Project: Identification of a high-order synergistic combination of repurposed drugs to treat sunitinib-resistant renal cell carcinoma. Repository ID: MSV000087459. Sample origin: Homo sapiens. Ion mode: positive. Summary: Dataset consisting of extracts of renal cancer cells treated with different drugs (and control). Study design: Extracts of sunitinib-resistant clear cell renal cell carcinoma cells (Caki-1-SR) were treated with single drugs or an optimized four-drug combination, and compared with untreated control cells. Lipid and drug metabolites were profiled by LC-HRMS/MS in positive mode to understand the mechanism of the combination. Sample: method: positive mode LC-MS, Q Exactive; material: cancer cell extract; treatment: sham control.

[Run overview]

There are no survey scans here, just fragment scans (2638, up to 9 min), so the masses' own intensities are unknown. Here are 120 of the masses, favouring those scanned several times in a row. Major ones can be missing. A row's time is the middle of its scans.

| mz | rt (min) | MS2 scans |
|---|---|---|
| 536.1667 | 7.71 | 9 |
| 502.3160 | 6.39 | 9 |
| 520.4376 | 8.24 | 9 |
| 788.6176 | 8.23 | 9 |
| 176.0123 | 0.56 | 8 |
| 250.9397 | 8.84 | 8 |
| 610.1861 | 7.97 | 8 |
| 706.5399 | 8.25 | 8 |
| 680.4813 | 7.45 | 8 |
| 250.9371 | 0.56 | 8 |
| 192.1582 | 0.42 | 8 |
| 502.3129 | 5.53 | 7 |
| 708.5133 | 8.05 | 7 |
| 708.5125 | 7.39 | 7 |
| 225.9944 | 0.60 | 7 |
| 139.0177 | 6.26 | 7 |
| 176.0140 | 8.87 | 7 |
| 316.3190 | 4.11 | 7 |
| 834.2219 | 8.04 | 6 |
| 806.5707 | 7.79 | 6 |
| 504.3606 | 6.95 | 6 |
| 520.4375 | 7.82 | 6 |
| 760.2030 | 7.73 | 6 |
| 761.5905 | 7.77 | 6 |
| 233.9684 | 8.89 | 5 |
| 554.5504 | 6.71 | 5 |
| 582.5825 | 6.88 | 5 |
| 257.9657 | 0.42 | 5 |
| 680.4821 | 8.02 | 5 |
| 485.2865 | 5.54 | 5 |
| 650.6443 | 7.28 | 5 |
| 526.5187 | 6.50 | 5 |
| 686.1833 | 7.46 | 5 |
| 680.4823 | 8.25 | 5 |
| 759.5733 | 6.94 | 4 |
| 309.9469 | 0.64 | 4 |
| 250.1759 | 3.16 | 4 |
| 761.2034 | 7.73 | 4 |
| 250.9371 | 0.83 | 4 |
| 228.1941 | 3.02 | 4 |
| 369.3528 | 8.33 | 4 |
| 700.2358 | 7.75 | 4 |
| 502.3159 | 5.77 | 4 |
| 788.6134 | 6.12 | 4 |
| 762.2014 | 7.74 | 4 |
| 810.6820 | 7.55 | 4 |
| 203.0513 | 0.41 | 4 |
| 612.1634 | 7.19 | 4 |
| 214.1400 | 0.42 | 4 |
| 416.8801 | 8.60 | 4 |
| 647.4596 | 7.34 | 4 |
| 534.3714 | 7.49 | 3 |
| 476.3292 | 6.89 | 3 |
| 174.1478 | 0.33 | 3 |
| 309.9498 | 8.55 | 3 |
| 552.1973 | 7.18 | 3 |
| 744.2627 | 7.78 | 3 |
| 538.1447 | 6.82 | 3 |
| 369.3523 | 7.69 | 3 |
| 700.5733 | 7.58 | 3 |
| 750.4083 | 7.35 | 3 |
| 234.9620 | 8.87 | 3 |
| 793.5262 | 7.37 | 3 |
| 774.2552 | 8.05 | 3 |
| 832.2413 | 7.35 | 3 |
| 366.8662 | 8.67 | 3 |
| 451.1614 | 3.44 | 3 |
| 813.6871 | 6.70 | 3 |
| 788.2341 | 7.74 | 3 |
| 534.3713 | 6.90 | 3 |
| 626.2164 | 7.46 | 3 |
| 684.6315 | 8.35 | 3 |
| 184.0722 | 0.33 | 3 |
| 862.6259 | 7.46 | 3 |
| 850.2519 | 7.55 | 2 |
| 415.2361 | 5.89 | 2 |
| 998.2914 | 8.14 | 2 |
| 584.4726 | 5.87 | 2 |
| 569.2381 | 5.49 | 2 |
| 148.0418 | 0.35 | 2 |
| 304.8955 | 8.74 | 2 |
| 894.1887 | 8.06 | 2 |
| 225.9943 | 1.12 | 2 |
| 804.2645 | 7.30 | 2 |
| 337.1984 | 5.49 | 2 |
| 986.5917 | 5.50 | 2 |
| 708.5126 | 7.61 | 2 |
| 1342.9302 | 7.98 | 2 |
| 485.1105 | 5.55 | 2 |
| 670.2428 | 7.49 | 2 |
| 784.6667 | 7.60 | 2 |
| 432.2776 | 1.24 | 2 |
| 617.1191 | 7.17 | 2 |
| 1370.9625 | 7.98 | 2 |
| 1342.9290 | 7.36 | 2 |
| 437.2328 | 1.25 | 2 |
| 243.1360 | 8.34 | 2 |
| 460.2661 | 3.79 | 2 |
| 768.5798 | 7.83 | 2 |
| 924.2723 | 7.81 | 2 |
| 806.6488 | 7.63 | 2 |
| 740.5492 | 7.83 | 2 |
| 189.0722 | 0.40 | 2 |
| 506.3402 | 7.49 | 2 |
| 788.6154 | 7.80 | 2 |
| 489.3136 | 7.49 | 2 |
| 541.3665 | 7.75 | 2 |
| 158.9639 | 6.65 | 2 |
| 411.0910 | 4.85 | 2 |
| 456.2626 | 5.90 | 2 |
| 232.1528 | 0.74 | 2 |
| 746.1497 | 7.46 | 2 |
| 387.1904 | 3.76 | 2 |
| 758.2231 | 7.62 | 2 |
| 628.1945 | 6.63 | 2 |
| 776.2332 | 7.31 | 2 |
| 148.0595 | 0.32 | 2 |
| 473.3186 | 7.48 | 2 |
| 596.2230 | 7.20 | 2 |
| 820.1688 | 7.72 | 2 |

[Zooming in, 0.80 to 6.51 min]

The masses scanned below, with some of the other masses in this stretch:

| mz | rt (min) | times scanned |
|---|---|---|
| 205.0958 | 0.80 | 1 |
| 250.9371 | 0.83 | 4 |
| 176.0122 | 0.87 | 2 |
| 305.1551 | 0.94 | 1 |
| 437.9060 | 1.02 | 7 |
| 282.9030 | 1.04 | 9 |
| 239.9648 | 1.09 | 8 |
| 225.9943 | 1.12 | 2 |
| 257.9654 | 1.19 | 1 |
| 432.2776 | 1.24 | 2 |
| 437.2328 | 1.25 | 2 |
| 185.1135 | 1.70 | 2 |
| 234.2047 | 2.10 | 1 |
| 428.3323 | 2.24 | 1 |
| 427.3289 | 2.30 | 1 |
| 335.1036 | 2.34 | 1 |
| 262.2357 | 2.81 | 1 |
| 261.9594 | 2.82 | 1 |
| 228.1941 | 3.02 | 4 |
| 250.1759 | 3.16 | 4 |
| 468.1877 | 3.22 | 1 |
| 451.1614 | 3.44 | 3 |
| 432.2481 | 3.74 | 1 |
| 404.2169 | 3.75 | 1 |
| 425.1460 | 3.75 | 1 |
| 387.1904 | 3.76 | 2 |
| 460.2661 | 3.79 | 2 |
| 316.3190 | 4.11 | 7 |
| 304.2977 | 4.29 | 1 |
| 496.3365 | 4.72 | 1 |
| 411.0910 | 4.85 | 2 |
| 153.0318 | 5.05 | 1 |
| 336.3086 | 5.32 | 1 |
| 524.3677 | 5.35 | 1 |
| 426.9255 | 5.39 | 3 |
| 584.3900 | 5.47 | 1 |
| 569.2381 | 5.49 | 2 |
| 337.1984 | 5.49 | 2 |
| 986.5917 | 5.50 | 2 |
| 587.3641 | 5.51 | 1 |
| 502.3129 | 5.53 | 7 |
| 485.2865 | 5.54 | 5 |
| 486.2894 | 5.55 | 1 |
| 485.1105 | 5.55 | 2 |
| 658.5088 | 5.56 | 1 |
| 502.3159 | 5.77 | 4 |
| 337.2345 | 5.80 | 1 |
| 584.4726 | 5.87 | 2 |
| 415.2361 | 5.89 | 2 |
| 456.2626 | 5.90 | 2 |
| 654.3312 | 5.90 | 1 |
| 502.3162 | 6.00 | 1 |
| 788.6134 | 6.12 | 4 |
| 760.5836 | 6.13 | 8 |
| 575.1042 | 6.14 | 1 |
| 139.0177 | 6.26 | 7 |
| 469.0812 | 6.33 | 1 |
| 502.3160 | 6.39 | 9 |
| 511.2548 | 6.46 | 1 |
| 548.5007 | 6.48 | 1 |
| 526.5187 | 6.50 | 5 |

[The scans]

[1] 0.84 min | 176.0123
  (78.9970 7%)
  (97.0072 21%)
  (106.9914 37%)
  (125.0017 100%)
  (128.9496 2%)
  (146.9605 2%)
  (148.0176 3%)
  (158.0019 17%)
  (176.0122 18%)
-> Best formula C4H5N3O3S as [M+H]+; not identified further.
Annotated peaks:
  158.0019 C4H4N3O2S+
  176.0122 precursor

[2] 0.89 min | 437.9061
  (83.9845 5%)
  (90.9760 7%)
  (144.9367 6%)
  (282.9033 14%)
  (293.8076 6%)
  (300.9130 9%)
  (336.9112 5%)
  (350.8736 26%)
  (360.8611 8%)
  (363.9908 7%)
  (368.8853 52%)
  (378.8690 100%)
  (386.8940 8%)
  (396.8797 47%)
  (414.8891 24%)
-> Reads as inorganic or metal-containing ion.

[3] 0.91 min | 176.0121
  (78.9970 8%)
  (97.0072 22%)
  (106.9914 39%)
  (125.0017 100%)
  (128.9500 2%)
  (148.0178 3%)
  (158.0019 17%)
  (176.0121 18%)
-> Level 4: C4H5N3O3S | [M+H]+.
Annotated peaks:
  158.0019 C4H4N3O2S+
  176.0121 precursor

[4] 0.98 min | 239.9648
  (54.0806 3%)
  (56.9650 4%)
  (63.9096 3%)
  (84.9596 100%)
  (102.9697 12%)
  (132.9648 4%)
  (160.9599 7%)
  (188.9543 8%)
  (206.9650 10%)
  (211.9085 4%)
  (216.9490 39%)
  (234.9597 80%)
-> Reads as inorganic or metal-containing ion.

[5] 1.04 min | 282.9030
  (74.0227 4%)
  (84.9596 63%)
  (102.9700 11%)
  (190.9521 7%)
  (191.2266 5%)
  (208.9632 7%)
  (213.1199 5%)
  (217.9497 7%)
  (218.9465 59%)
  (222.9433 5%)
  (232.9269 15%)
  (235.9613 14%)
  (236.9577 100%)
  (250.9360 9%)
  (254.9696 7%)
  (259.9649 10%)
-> Reads as inorganic or metal-containing ion.

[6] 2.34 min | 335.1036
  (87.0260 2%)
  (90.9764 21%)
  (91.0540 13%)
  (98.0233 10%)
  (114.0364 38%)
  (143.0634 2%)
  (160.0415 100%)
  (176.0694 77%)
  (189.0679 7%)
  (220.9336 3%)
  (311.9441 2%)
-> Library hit: Penicillin G; C16H18N2O4S; [M+H]+; CC1(C)SC2C(NC(=O)Cc3ccccc3)C(=O)N2C1C(=O)O.
Annotated peaks:
  87.0260 C4H7S+
  91.0540 C7H7+ benzyl/tropylium
  98.0233 C4H4NO2+
  114.0364 C5H8NS+
  143.0634 C6H11N2S+
  160.0415 C6H10NO2S+
  176.0694 C10H10NO2+

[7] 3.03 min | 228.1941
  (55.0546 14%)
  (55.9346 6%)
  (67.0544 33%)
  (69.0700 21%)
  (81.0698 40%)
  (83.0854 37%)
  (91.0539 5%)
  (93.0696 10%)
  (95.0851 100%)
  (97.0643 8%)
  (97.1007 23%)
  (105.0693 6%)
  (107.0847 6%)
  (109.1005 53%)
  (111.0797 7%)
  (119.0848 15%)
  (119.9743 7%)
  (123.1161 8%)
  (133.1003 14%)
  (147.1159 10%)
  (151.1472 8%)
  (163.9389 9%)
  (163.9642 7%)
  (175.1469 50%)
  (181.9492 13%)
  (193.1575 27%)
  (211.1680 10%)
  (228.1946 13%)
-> Ion formula C13H26NO2+; adduct and structure open.
Annotated peaks:
  55.0546 C4H7+
  67.0544 C5H7+
  69.0700 C5H9+
  81.0698 C6H9+
  83.0854 C6H11+
  91.0539 C7H7+
  93.0696 C7H9+
  95.0851 C7H11+
  97.0643 C6H9O+
  97.1007 C7H13+
  105.0693 C8H9+
  107.0847 C8H11+
  109.1005 C8H13+
  111.0797 C7H11O+
  119.0848 C9H11+
  123.1161 C9H15+
  133.1003 C10H13+
  147.1159 C11H15+
  151.1472 C11H19+
  175.1469 C13H19+
  193.1575 C13H21O+
  211.1680 C13H23O2+
  228.1946 precursor

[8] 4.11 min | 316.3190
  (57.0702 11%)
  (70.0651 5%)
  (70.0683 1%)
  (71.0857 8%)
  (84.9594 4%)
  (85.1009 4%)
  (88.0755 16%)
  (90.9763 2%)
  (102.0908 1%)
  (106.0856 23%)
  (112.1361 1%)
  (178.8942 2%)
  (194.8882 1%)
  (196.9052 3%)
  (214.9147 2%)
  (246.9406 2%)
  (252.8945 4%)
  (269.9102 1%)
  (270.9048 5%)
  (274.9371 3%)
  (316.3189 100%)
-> Ion formula C19H42NO2+; adduct and structure open.
Annotated peaks:
  57.0702 C4H9+
  71.0857 C5H11+
  85.1009 C6H13+
  316.3189 precursor

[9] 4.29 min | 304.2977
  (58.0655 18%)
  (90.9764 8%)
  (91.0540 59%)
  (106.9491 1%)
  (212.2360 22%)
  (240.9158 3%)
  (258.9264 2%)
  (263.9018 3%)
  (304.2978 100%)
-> Benzododecinium, CCCCCCCCCCCC[N+](C)(C)Cc1ccccc1 or a close isomer (C21H38N, [M]+).
Annotated peaks:
  58.0655 C3H8N+
  91.0540 C7H7+
  212.2360 C14H30N+
  304.2978 precursor

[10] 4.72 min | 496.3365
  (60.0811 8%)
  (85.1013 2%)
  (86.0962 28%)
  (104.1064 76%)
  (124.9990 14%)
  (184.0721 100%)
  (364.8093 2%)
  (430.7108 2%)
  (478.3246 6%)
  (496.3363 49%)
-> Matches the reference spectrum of LPC 16:0: C24H50NO7P, ion [M+H]+.
Annotated peaks:
  60.0811 C3H10N+
  86.0962 C5H12N+
  104.1064 C5H14NO+
  124.9990 C2H6O4P+
  184.0721 C5H15NO4P+
  496.3363 precursor

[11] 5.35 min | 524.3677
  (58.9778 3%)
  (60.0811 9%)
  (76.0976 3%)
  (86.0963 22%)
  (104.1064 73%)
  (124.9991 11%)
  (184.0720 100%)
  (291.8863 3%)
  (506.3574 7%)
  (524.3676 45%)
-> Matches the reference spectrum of LPC 18:0: C26H55NO7P, ion [M]+.
Annotated peaks:
  60.0811 C3H10N+
  86.0963 C5H12N+
  104.1064 C5H14NO+
  124.9991 C2H6O4P+
  184.0720 C5H15NO4P+
  524.3676 precursor

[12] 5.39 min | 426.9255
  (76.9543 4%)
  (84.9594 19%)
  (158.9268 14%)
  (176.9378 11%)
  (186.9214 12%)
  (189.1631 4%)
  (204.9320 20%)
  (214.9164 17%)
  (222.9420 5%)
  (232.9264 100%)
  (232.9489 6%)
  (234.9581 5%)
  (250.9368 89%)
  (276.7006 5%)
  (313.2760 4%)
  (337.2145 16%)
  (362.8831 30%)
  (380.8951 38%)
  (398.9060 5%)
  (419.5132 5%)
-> Reads as inorganic or metal-containing ion.

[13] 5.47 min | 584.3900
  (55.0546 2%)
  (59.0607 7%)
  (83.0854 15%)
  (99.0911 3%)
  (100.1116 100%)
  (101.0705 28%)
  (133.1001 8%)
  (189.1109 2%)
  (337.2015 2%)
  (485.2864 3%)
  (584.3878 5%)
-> No confident match or formula.

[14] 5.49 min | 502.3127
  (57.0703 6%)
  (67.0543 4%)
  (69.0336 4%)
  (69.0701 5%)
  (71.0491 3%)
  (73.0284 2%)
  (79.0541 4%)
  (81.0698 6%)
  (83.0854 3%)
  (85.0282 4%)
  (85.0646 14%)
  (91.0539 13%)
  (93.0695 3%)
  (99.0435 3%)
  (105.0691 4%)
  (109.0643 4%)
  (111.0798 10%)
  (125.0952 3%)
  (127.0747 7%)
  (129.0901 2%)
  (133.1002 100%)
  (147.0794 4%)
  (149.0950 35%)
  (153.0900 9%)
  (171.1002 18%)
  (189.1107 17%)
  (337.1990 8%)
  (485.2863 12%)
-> [M+NH4]+ of C29H40O6; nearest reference CCCc1ccc(C2OC(C(O)CO)C3OC(c4ccc(CCC)cc4)OC(CCC)C3O2)cc1, or a close isomer.
Annotated peaks:
  79.0541 C6H7+
  85.0646 C5H9O+
  91.0539 C7H7+
  105.0691 C8H9+
  109.0643 C7H9O+
  133.1002 C10H13+
  147.0794 C10H11O+
  149.0950 C10H13O+
  153.0900 C9H13O2+
  171.1002 C9H15O3+
  189.1107 C9H17O4+
  485.2863 C29H41O6+

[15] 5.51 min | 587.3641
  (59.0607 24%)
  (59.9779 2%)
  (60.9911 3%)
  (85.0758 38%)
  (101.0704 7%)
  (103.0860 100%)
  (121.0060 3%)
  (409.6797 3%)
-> No annotation.

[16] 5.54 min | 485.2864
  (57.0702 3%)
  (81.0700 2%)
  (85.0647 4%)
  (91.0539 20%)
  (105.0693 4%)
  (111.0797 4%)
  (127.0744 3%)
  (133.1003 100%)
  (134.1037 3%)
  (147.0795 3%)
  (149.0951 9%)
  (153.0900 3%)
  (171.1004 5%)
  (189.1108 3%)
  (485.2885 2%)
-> Comes out with scan 14, and together they fit one molecule, C29H40O6, as [M+NH4]+ there and [M+H]+ here. [M+H]+ of C29H40O6; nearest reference c1cc(CCC)ccc1C1OC(C(O)CO)C2OC(c3ccc(CCC)cc3)OC(CCC)C2O1, or a close isomer.
Annotated peaks:
  91.0539 C7H7+
  105.0693 C8H9+
  111.0797 C7H11O+
  133.1003 C10H13+
  147.0795 C10H11O+
  149.0951 C10H13O+
  153.0900 C9H13O2+
  485.2885 precursor

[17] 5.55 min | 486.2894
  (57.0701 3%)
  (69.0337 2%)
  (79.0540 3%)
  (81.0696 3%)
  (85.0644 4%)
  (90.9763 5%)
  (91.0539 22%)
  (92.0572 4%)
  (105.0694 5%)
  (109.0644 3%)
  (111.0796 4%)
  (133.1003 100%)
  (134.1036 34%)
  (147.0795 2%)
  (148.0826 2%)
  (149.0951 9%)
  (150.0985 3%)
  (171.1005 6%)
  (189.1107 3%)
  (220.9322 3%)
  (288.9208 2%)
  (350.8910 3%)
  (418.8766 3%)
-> Tentatively CCCc1ccc(C2OC(C(O)CO)C3OC(c4ccc(CCC)cc4)OC(CCC)C3O2)cc1 or a related isomer (C29H40O6, [M+H]+). The selected precursor is its M+1 isotope peak.

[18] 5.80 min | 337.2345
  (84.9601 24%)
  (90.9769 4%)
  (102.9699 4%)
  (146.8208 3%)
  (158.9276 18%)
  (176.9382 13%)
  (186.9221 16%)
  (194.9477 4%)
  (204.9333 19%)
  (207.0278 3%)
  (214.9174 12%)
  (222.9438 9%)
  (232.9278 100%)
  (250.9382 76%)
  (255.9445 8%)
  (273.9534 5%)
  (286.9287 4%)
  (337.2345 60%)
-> Ion formula C18H34NaO4+; adduct and structure open. Another ion of the same compound would help confirm this. Some main peaks are unassigned, so the spectrum may be mixed.

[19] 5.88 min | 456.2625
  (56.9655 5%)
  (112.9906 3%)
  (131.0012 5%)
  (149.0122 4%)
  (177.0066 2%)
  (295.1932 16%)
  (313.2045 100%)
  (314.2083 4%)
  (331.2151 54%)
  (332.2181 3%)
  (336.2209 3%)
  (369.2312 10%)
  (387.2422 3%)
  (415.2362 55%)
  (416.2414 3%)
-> Candidate ion formulas, none certain: C20H44NO6P2+, score 0.13.

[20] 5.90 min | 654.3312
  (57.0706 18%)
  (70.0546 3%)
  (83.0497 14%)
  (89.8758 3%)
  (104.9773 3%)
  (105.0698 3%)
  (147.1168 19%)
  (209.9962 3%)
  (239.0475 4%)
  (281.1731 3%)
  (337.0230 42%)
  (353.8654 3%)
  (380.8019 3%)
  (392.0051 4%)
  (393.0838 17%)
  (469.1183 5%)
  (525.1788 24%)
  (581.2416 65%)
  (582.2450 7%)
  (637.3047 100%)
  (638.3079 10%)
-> Tentative composition C33H54NO8P2+.
Structure candidates for C33H50O8P2 [M+NH4]+, most likely first:
  CC(C)(C)c1ccc(OP2(=O)OCC3(CO2)COP(=O)(Oc2ccc(C(C)(C)C)cc2C(C)(C)C)OC3)c(C(C)(C)C)c1 0.51
  not listed 0.49
Annotated peaks:
  57.0706 C4H9+
  83.0497 C5H7O+
  147.1168 C11H15+
  393.0838 C15H23O8P2+
  469.1183 C21H27O8P2+
  525.1788 C25H35O8P2+
  581.2416 C29H43O8P2+
  637.3047 C33H51O8P2+

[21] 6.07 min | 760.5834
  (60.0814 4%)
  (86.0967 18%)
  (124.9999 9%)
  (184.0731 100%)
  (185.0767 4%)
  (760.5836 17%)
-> phosphatidylcholine; PC 34:1; C42H82NO8P; [M+H]+.
Annotated peaks:
  60.0814 C3H10N+
  86.0967 C5H12N+
  124.9999 C2H6O4P+
  184.0731 C5H15NO4P+
  760.5836 precursor

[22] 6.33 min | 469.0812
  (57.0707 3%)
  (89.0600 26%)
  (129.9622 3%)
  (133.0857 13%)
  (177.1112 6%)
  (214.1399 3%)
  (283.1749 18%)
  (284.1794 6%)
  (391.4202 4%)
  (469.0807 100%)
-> No confident match or formula.

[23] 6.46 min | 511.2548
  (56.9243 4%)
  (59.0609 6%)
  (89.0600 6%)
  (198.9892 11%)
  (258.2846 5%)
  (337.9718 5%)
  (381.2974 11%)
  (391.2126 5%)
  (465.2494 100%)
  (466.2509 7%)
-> Neutral losses: CH2O2 to 465.2494.

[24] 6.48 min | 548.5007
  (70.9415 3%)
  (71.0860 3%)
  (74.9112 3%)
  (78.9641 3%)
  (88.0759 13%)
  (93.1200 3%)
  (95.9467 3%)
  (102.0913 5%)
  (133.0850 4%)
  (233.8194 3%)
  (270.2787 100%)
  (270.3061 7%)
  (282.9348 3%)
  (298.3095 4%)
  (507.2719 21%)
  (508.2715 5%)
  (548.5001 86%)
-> Tentative composition C33H67NNaO3+. Another ion of the same compound would help confirm this.
Annotated peaks:
  88.0759 C4H10NO+
  102.0913 C5H12NO+
  270.2787 C17H36NO+
  548.5001 precursor

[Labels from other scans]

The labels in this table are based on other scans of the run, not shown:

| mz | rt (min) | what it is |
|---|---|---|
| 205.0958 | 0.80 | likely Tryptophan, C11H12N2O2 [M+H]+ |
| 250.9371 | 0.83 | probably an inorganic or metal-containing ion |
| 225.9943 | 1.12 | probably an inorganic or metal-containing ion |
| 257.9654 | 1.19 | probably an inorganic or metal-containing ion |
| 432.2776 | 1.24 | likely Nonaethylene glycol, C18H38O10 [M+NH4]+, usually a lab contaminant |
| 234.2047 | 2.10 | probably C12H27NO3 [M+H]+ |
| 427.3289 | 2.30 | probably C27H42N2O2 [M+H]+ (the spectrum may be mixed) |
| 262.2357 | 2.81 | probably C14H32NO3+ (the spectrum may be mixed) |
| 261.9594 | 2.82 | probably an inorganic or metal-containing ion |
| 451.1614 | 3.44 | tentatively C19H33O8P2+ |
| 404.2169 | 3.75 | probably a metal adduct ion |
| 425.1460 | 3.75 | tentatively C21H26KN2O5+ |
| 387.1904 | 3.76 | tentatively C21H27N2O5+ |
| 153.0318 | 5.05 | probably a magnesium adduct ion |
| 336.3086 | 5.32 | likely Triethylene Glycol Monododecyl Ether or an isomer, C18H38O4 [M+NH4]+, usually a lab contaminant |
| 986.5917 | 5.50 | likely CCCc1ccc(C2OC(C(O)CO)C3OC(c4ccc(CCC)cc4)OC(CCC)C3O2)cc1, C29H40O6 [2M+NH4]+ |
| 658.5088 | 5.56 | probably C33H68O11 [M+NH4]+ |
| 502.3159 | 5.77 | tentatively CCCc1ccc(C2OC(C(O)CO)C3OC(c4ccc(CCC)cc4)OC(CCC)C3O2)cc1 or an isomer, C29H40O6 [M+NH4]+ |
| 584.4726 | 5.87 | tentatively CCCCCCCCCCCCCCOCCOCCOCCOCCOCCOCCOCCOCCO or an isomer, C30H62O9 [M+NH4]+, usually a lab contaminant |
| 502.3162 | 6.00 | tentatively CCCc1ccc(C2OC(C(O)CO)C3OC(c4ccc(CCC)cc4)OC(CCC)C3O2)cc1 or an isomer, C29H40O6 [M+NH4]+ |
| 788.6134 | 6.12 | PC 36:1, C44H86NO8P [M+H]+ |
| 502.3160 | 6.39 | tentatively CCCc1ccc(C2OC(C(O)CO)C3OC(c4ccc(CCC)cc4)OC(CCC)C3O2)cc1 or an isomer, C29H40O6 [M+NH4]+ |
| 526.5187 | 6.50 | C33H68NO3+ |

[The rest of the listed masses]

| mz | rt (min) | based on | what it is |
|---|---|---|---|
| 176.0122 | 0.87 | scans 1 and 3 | probably C4H5N3O3S [M+H]+ |
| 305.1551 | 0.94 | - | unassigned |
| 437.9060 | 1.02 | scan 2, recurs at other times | probably an inorganic or metal-containing ion (perhaps background, or a peak's tail) |
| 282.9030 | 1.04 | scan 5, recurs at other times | probably an inorganic or metal-containing ion (perhaps background, or a peak's tail) |
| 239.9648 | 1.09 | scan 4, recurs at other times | probably an inorganic or metal-containing ion (perhaps background, or a peak's tail) |
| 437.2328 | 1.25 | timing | probably [M+Na]+ of the molecule that gives 432.2776 (likely Nonaethylene glycol), usually a lab contaminant |
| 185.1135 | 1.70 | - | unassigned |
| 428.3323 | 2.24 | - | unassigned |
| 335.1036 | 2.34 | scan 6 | putatively Penicillin G, C16H18N2O4S [M+H]+ |
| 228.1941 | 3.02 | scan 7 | C13H26NO2+ |
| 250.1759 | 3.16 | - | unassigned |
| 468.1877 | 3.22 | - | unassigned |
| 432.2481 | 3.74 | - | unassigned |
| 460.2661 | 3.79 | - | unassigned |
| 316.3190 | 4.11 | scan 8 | C19H42NO2+ |
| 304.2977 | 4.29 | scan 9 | Benzododecinium or an isomer, C21H38N [M]+, usually a lab contaminant |
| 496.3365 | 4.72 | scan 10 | putatively LPC 16:0, C24H50NO7P [M+H]+ |
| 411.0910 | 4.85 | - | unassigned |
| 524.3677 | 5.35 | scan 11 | putatively LPC 18:0, C26H55NO7P [M]+ |
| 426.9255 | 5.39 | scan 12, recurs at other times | probably an inorganic or metal-containing ion (perhaps background, or a peak's tail) |
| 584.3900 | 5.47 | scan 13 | unassigned |
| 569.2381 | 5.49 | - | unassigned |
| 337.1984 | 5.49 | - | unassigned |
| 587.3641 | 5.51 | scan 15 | unassigned |
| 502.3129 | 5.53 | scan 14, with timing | probably [M+NH4]+ of the molecule that gives 986.5917 (C29H40O6) |
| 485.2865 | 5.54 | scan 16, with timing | probably [M+H]+ of the molecule that gives 986.5917 (C29H40O6) |
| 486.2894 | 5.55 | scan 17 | perhaps an isotope peak of C29H41O6+ |
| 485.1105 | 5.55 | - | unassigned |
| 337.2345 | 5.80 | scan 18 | probably C18H34NaO4+ (the spectrum may be mixed) |
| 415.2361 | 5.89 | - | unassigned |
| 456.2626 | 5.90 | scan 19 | unassigned |
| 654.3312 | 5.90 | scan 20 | tentatively C33H54NO8P2+ |
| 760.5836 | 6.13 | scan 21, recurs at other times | PC 34:1, C42H82NO8P [M+H]+ (perhaps background, or a peak's tail) |
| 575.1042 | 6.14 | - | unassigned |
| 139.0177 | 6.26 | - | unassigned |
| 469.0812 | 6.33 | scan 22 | unassigned |
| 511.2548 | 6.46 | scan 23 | unassigned |
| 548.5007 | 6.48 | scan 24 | tentatively C33H67NNaO3+ |

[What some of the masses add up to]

- At 1.24 min, 2 masses probably come from one molecule, likely Nonaethylene glycol (C18H38O10), usually a lab contaminant: 432.2776 [M+NH4]+ and 437.2328 [M+Na]+.
- At 5.50 min, 3 masses probably come from one molecule, likely CCCc1ccc(C2OC(C(O)CO)C3OC(c4ccc(CCC)cc4)OC(CCC)C3O2)cc1 (C29H40O6): 986.5917 [2M+NH4]+, 485.2865 [M+H]+ and 502.3129 [M+NH4]+.